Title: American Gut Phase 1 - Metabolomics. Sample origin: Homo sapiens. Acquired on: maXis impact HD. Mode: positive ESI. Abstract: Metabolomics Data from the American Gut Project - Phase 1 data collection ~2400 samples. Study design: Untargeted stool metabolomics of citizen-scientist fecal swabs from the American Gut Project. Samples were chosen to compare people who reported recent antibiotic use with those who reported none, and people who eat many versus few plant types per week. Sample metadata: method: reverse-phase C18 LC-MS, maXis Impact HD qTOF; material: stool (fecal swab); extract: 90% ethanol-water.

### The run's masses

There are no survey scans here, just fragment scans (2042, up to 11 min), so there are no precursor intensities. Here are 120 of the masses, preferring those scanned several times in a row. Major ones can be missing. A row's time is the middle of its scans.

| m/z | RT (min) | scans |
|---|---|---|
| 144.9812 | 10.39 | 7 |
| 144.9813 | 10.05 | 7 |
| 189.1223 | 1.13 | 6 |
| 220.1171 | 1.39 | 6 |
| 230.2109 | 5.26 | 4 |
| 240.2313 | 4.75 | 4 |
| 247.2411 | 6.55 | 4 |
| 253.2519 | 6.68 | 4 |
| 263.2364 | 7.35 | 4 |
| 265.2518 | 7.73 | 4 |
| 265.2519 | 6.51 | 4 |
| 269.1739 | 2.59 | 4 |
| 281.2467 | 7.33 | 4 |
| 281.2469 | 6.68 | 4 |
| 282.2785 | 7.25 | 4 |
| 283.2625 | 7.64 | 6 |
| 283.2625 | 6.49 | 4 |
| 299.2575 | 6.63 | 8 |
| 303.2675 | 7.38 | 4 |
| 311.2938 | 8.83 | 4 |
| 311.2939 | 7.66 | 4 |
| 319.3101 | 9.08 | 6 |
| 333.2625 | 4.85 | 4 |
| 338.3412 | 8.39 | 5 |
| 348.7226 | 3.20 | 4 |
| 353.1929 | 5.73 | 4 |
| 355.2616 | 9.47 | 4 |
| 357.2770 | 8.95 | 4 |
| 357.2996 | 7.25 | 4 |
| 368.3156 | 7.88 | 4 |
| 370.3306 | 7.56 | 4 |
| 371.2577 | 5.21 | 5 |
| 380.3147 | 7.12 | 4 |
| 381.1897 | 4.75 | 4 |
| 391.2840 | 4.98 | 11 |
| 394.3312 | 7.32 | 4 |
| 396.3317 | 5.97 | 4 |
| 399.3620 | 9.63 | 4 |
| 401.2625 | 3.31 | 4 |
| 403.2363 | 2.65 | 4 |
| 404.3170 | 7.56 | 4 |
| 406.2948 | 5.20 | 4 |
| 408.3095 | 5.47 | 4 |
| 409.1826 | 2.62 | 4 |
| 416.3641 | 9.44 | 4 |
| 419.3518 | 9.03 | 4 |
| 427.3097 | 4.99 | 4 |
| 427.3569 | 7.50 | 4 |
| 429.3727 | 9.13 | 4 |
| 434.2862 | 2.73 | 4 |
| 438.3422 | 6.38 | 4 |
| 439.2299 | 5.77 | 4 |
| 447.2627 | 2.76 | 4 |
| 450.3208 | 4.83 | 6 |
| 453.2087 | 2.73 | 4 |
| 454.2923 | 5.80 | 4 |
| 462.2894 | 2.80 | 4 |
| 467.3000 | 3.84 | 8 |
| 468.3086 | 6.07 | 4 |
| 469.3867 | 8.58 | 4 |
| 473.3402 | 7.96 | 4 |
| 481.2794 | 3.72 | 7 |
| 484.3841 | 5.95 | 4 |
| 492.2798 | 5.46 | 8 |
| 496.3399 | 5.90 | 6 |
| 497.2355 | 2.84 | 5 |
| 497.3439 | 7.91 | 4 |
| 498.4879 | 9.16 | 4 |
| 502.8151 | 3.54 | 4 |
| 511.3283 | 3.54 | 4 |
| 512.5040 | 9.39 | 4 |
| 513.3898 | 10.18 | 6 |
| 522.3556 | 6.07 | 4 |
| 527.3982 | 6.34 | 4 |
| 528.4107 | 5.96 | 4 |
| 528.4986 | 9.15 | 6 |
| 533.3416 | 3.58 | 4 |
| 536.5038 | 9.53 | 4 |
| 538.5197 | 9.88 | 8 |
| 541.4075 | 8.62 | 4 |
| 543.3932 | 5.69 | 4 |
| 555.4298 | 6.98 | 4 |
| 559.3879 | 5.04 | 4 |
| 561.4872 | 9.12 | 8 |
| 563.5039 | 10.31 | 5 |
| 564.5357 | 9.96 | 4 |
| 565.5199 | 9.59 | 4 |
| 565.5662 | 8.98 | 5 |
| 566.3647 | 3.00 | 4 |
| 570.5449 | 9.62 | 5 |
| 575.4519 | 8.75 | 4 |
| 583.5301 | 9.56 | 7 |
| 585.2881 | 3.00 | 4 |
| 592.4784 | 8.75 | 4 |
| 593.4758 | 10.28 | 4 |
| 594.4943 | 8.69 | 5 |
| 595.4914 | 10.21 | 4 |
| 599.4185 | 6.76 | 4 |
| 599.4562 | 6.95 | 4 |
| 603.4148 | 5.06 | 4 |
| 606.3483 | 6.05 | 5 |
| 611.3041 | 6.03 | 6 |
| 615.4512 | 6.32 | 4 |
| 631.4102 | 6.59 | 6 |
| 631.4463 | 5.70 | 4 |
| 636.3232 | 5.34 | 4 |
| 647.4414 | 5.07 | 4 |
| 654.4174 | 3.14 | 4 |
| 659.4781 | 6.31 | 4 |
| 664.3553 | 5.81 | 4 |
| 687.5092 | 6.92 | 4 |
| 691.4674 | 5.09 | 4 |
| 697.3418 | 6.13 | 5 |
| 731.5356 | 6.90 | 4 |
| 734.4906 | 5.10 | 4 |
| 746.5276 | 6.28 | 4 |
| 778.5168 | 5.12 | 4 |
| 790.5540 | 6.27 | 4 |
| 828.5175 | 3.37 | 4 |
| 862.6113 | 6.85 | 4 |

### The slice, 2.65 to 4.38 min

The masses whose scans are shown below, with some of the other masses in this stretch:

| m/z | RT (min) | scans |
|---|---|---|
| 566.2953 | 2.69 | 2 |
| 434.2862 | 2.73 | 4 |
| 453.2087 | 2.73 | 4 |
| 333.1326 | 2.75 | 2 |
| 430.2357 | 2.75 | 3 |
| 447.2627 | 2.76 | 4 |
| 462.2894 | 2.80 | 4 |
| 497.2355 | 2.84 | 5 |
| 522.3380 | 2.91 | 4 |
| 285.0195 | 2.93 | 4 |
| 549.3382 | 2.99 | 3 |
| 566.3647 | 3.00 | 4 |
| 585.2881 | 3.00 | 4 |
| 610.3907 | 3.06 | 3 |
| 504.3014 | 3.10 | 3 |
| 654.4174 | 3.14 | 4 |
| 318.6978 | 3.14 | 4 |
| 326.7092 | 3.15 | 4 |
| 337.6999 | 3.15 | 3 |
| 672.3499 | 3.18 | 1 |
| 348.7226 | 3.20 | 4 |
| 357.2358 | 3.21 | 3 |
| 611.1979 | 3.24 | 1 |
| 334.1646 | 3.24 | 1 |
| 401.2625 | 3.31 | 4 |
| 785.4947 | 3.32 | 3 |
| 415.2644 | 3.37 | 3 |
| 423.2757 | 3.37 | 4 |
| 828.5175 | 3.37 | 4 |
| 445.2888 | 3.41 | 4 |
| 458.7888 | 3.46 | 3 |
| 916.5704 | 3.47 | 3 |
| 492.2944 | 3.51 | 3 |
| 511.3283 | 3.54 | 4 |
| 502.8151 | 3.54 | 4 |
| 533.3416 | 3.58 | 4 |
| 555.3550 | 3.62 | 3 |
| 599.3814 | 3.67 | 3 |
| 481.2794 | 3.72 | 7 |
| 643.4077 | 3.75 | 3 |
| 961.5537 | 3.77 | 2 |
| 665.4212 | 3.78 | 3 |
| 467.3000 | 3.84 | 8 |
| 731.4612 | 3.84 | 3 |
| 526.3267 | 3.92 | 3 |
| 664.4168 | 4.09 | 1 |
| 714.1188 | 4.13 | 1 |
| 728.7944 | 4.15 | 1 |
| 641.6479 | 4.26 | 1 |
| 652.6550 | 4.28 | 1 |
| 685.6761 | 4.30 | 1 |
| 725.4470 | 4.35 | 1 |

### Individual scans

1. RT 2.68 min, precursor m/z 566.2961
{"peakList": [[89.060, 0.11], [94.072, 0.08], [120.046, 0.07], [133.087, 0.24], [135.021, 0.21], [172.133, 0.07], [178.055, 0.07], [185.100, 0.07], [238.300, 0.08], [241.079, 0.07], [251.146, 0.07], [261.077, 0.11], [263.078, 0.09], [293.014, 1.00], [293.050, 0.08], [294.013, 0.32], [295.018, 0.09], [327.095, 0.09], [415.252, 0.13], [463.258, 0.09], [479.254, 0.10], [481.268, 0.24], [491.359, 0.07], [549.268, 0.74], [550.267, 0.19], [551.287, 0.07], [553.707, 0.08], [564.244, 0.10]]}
Ion formula probably C29H44NO10+. Another ion of the same compound would help confirm this.
Fragment ions: 89.060 C4H9O2+; 172.133 C9H18NO2+; 261.077 C17H11NO2+•; 293.014 C12H7NO8+•; 549.268 C29H41O10+ (loss of NH3)

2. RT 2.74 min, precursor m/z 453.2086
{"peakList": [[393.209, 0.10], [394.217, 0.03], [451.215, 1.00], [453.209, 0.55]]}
Ion formula probably C18H38KO10+. Another ion of the same compound would help confirm this. Some main peaks are unassigned, so the spectrum may be mixed.

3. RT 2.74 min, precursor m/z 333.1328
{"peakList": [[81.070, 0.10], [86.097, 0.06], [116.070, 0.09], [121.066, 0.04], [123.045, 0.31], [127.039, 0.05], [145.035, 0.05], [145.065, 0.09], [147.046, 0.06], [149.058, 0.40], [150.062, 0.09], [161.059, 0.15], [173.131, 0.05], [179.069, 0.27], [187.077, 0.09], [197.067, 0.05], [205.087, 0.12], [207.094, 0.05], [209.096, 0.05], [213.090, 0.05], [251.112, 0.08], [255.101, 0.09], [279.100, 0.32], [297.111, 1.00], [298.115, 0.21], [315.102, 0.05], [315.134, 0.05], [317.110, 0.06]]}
Ion formula C18H21O6+; adduct and structure open. A better scan would help confirm this.
Fragment ions: 81.070 C6H9+; 161.059 C10H9O2+ (loss of C8H12O4); 173.131 C13H17+ (loss of C5H4O6); 179.069 C10H11O3+ (loss of C8H10O3); 209.096 C15H13O+ (loss of C3H8O5); 213.090 C14H13O2+ (loss of C4H8O4); 255.101 C16H15O3+ (loss of C2H6O3); 279.100 C18H15O3+ (loss of 3 H2O); 297.111 C18H17O4+ (loss of 2 H2O)

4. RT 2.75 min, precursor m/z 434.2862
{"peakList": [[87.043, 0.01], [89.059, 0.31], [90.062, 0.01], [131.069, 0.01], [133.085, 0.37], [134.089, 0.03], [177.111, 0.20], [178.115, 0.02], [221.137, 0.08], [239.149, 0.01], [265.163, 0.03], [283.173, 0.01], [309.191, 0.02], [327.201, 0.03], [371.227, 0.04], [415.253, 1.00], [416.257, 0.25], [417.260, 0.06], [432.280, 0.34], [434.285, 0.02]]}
Low-mass fragments fit 133.085 C6H13O3+, 89.059 C4H9O2+. Possible markers: 133.085 (polyethylene glycol unit), 89.059 (polyethylene glycol unit).

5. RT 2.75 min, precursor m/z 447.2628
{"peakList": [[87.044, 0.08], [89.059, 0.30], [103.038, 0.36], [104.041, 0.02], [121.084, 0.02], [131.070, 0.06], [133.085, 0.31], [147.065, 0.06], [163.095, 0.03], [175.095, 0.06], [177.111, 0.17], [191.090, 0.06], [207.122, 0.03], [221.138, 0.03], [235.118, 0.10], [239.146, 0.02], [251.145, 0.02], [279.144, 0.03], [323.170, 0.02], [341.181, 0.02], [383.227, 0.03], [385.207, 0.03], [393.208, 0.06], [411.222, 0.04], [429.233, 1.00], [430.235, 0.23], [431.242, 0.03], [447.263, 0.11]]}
Low-mass fragments fit 133.085 C6H13O3+, 131.070 C6H11O3+, 103.038 C4H7O3+, 89.059 C4H9O2+, 87.044 C4H7O2+. Possible markers: 133.085 (polyethylene glycol unit), 89.059 (polyethylene glycol unit).

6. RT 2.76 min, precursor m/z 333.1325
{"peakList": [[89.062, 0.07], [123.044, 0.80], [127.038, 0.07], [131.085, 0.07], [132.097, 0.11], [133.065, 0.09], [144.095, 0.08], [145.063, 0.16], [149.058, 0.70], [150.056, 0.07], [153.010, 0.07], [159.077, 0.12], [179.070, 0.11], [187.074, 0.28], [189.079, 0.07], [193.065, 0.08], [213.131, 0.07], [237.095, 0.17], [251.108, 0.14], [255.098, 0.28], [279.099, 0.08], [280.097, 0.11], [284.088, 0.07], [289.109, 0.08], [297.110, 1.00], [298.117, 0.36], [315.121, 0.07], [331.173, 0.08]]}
Ion formula C18H21O6+; adduct and structure open.
Fragment ions: 123.044 C7H7O2+; 127.038 C6H7O3+; 131.085 C10H11+; 145.063 C10H9O+ (loss of C8H12O5); 149.058 C9H9O2+ (loss of C9H12O4); 179.070 C10H11O3+ (loss of C8H10O3); 187.074 C12H11O2+ (loss of C6H10O4); 279.099 C18H15O3+ (loss of 3 H2O); 297.110 C18H17O4+ (loss of 2 H2O); 298.117 C18H18O4+•; 315.121 C18H19O5+ (loss of H2O)

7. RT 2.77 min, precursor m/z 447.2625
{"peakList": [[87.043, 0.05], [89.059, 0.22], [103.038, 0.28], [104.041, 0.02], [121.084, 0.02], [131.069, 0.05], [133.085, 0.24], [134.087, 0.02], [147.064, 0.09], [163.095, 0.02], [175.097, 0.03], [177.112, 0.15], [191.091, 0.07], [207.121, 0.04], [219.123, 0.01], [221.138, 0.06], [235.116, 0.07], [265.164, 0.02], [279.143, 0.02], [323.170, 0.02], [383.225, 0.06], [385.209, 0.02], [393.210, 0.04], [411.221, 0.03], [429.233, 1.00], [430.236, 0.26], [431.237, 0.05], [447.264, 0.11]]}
Low-mass fragments fit 103.038 C4H7O3+, 89.059 C4H9O2+, 87.043 C4H7O2+. Possible markers: 89.059 (polyethylene glycol unit).

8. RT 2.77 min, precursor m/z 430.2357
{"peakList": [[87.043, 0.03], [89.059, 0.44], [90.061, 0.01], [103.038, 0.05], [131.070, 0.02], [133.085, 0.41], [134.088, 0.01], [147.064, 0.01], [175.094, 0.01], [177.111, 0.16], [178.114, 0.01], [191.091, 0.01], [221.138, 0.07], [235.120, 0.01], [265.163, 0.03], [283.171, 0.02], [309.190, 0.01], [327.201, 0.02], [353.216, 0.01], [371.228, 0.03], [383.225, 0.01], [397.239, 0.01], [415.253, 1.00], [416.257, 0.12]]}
Low-mass fragments fit 103.038 C4H7O3+, 89.059 C4H9O2+. Possible markers: 89.059 (polyethylene glycol unit).

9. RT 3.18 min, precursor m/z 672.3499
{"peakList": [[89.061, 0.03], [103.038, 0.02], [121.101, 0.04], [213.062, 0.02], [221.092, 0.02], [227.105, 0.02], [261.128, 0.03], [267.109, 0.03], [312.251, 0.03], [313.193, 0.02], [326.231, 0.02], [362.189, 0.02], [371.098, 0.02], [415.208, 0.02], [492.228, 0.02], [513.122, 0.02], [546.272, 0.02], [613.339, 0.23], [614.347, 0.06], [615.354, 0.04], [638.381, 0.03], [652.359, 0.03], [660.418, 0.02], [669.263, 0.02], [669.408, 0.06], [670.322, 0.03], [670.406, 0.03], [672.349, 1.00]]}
Low-mass fragments fit 121.101 C9H13+, 103.038 C4H7O3+.

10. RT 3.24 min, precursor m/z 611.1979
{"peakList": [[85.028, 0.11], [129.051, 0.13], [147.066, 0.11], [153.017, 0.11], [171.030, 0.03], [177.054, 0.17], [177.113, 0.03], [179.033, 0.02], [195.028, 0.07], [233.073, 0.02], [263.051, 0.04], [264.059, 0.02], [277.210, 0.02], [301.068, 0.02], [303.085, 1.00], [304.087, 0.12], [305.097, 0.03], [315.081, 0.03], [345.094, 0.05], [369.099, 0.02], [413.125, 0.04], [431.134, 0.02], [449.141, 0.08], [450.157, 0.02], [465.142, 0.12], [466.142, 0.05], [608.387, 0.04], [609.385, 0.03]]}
C28H34O15, [M+H]+: Neohesperidin or an isomer (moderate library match). OC1C(OC2C(Oc3cc(O)c4c(c3)OC(c3ccc(OC)c(O)c3)CC4=O)OC(CO)C(O)C2O)OC(C)C(O)C1O The spectrum does not separate it from 7-[(2-O-alpha-L-Rhamnopyranosyl-beta-D-glucopyranosyl)oxy]-4',5-dihydroxy-3'-methoxyflavanone (COc1cc(C2CC(=O)c3c(O)cc(OC4OC(CO)C(O)C(O)C4OC4OC(C)C(O)C(O)C4O)cc3O2)ccc1O). Class: Flavonoids.
Fragment ions: 85.028 C4H5O2+; 153.017 C7H5O4+; 177.054 C10H9O3+; 179.033 C9H7O4+; 195.028 C9H7O5+; 301.068 C16H13O6+; 303.085 C16H15O6+; 345.094 C18H17O7+; 369.099 C13H21O12+; 413.125 C15H25O13+ (loss of C13H10O2)

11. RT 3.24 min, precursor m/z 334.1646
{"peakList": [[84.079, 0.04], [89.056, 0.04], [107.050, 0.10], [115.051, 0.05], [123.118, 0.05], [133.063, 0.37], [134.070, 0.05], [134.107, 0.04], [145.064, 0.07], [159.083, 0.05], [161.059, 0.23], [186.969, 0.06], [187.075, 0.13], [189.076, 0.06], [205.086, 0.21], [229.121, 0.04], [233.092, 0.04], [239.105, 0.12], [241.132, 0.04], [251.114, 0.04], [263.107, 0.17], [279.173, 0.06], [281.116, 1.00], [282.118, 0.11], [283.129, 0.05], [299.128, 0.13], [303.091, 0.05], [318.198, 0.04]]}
Ion formula C18H24NO5+; adduct and structure open.
Fragment ions: 133.063 C9H9O+; 145.064 C10H9O+ (loss of C8H15NO4); 161.059 C10H9O2+ (loss of C8H15NO3); 187.075 C12H11O2+ (loss of C6H13NO3); 205.086 C15H11N+•; 239.105 C16H15O2+; 281.116 C18H17O3+ (loss of 2 H2O + NH3)

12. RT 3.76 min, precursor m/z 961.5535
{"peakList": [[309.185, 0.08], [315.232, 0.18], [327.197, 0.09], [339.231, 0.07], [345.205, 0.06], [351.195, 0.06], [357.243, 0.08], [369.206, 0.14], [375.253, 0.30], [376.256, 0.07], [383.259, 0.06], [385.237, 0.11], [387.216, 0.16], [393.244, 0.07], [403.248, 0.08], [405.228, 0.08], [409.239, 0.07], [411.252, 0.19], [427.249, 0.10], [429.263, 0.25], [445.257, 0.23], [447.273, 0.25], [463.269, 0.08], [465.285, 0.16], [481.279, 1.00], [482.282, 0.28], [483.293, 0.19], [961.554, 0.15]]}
Ion formula probably C52H81O16+.
Fragment ions: 339.231 C23H31O2+; 345.205 C21H29O4+; 375.253 C23H35O4+; 387.216 C23H31O5+; 393.244 C19H37O8+; 409.239 C19H37O9+; 411.252 C26H35O4+; 427.249 C19H39O10+; 429.263 C26H37O5+; 445.257 C26H37O6+; 447.273 C26H39O6+; 481.279 C26H41O8+; 483.293 C26H43O8+; 961.554 C52H81O16+ (precursor)

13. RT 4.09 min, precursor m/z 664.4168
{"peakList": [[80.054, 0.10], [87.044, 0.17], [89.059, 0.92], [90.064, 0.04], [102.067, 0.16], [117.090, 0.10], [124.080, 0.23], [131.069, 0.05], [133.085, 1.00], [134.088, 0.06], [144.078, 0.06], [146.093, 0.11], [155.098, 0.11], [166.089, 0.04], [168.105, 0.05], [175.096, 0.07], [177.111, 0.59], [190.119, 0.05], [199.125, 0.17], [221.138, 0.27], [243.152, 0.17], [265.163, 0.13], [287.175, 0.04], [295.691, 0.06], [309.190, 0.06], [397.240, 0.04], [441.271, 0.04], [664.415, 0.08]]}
Low-mass fragments fit 89.059 C4H9O2+, 87.044 C4H7O2+. Possible markers: 89.059 (polyethylene glycol unit).

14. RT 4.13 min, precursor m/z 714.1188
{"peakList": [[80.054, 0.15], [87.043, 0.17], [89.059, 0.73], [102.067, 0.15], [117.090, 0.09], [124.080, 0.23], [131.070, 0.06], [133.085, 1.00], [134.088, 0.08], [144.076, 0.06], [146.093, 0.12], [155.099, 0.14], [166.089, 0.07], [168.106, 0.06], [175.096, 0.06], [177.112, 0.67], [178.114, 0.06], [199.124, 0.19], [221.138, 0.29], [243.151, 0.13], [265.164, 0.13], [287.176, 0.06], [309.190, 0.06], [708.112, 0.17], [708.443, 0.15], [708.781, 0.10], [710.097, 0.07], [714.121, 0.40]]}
Low-mass fragments fit 144.076 C5H10N3O2+, 131.070 C6H11O3+, 89.059 C4H9O2+, 87.043 C4H7O2+. Possible markers: 89.059 (polyethylene glycol unit).

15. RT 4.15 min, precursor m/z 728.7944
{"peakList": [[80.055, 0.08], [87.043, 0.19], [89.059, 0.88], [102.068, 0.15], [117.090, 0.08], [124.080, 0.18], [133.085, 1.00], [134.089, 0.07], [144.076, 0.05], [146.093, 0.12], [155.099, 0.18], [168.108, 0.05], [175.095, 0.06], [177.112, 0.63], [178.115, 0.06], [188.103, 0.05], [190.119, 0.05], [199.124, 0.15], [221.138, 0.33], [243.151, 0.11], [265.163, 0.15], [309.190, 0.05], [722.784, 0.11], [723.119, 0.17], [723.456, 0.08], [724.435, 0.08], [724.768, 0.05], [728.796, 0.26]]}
Low-mass fragments fit 144.076 C5H10N3O2+, 133.085 C6H13O3+, 89.059 C4H9O2+, 87.043 C4H7O2+. Possible markers: 133.085 (polyethylene glycol unit), 89.059 (polyethylene glycol unit).

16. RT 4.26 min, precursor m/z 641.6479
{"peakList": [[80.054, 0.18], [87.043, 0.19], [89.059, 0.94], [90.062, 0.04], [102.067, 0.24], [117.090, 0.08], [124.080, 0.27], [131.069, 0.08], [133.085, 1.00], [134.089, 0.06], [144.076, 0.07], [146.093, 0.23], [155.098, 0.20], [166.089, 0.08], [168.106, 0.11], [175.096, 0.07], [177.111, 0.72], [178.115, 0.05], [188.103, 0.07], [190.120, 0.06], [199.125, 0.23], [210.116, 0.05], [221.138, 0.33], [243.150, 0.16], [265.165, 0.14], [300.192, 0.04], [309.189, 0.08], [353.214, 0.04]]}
Low-mass fragments fit 133.085 C6H13O3+, 89.059 C4H9O2+, 87.043 C4H7O2+. Possible markers: 133.085 (polyethylene glycol unit), 89.059 (polyethylene glycol unit).

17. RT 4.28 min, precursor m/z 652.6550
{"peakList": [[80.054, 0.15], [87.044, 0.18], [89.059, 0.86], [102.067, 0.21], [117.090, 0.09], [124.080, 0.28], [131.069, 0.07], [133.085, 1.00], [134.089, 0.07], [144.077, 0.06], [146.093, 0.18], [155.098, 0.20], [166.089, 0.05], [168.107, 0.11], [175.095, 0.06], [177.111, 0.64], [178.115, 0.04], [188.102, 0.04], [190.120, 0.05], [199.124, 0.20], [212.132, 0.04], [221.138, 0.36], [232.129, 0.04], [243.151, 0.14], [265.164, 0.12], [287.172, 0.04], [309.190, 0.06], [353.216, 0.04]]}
Low-mass fragments fit 89.059 C4H9O2+, 87.044 C4H7O2+. Possible markers: 89.059 (polyethylene glycol unit).

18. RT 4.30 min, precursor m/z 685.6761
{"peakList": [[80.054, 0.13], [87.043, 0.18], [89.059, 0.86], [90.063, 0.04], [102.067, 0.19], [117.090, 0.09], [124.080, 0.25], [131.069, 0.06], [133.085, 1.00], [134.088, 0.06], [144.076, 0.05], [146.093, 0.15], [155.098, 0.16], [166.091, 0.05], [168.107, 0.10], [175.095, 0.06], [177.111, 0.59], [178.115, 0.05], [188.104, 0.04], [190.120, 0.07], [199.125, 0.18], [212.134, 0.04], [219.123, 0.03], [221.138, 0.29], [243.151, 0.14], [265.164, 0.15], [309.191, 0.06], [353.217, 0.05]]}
Low-mass fragments fit 133.085 C6H13O3+, 131.069 C6H11O3+, 89.059 C4H9O2+, 87.043 C4H7O2+. Possible markers: 133.085 (polyethylene glycol unit), 89.059 (polyethylene glycol unit).

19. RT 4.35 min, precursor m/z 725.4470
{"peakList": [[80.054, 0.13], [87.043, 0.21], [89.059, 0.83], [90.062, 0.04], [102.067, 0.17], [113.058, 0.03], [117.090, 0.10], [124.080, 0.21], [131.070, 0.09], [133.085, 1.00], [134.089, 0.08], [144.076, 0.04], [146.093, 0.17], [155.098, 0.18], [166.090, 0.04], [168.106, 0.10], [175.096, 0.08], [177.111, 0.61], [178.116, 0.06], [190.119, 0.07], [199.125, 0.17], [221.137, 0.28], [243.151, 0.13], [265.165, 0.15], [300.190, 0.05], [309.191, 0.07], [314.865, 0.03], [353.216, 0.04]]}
Low-mass fragments fit 133.085 C6H13O3+, 131.070 C6H11O3+, 117.090 C6H13O2+, 89.059 C4H9O2+, 87.043 C4H7O2+. Possible markers: 133.085 (polyethylene glycol unit), 89.059 (polyethylene glycol unit).

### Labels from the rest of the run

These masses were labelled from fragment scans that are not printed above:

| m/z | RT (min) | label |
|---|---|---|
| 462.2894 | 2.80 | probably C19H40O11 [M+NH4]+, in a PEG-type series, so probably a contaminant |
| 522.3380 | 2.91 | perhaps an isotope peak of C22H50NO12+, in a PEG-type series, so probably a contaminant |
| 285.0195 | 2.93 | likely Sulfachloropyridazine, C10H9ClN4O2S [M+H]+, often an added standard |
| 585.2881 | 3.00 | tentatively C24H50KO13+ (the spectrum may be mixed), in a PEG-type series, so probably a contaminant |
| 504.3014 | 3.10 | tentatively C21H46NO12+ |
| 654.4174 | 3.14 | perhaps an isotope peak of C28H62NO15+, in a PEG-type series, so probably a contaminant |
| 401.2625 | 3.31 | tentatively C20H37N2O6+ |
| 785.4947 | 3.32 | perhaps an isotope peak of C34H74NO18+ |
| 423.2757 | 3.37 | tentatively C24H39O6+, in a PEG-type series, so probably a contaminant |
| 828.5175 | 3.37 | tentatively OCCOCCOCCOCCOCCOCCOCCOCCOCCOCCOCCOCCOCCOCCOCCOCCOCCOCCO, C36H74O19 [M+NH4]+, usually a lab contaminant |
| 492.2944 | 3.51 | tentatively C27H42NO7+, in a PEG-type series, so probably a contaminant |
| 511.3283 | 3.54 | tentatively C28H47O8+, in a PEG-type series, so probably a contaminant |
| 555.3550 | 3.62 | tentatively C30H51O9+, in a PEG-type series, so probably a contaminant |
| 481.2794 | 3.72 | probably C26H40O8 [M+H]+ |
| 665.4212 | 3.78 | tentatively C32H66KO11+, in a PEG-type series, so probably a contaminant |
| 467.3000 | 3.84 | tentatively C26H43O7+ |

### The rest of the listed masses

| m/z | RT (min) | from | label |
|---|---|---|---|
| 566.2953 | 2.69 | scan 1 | tentatively C29H44NO10+ |
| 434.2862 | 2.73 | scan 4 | unknown |
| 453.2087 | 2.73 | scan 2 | tentatively C18H38KO10+ (the spectrum may be mixed), in a PEG-type series, so probably a contaminant |
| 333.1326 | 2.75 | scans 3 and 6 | probably C18H21O6+ |
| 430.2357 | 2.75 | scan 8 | unknown |
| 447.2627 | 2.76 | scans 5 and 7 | unknown |
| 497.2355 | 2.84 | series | probably an ethoxylated polymer, in a series with steps of C2H4O |
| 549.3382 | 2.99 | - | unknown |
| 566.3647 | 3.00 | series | probably an ethoxylated polymer, in a series with steps of C2H4O |
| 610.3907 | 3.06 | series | probably an ethoxylated polymer, in a series with steps of C2H4O |
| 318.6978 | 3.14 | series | probably an ethoxylated polymer, in a series with steps of C2H4O |
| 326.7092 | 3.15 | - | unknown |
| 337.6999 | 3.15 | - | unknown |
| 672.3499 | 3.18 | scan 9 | unknown |
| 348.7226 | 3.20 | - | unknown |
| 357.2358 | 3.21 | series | probably an ethoxylated polymer, in a series with steps of C2H4O |
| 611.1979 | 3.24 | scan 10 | tentatively Neohesperidin or an isomer, C28H34O15 [M+H]+ |
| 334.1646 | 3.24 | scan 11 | C18H24NO5+ |
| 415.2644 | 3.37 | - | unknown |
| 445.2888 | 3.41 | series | probably an ethoxylated polymer, in a series with steps of C2H4O |
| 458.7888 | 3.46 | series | probably an ethoxylated polymer, in a series with steps of C2H4O |
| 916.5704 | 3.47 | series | probably an ethoxylated polymer, in a series with steps of C2H4O |
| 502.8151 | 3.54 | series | probably an ethoxylated polymer, in a series with steps of C2H4O |
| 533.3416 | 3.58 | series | probably an ethoxylated polymer, in a series with steps of C2H4O |
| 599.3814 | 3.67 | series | probably an ethoxylated polymer, in a series with steps of C2H4O |
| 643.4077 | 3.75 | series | probably an ethoxylated polymer, in a series with steps of C2H4O |
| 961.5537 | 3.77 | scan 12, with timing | probably [2M+H]+ of the molecule that gives 481.2794 (C26H40O8) |
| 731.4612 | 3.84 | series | probably an ethoxylated polymer, in a series with steps of C2H4O |
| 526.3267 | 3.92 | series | probably an ethoxylated polymer, in a series with steps of C2H4O |
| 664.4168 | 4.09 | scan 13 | unknown |
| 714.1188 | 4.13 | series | probably an ethoxylated polymer, in a series with steps of C2H4O |
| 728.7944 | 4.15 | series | probably an ethoxylated polymer, in a series with steps of C2H4O |
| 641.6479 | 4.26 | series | probably an ethoxylated polymer, in a series with steps of C2H4O |
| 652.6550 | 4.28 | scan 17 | unknown |
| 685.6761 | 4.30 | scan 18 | unknown |
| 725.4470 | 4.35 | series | probably an ethoxylated polymer, in a series with steps of C2H4O |

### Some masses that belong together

- At 3.72 min, 2 masses probably come from one molecule, C26H40O8: 481.2794 [M+H]+ and 961.5537 [2M+H]+.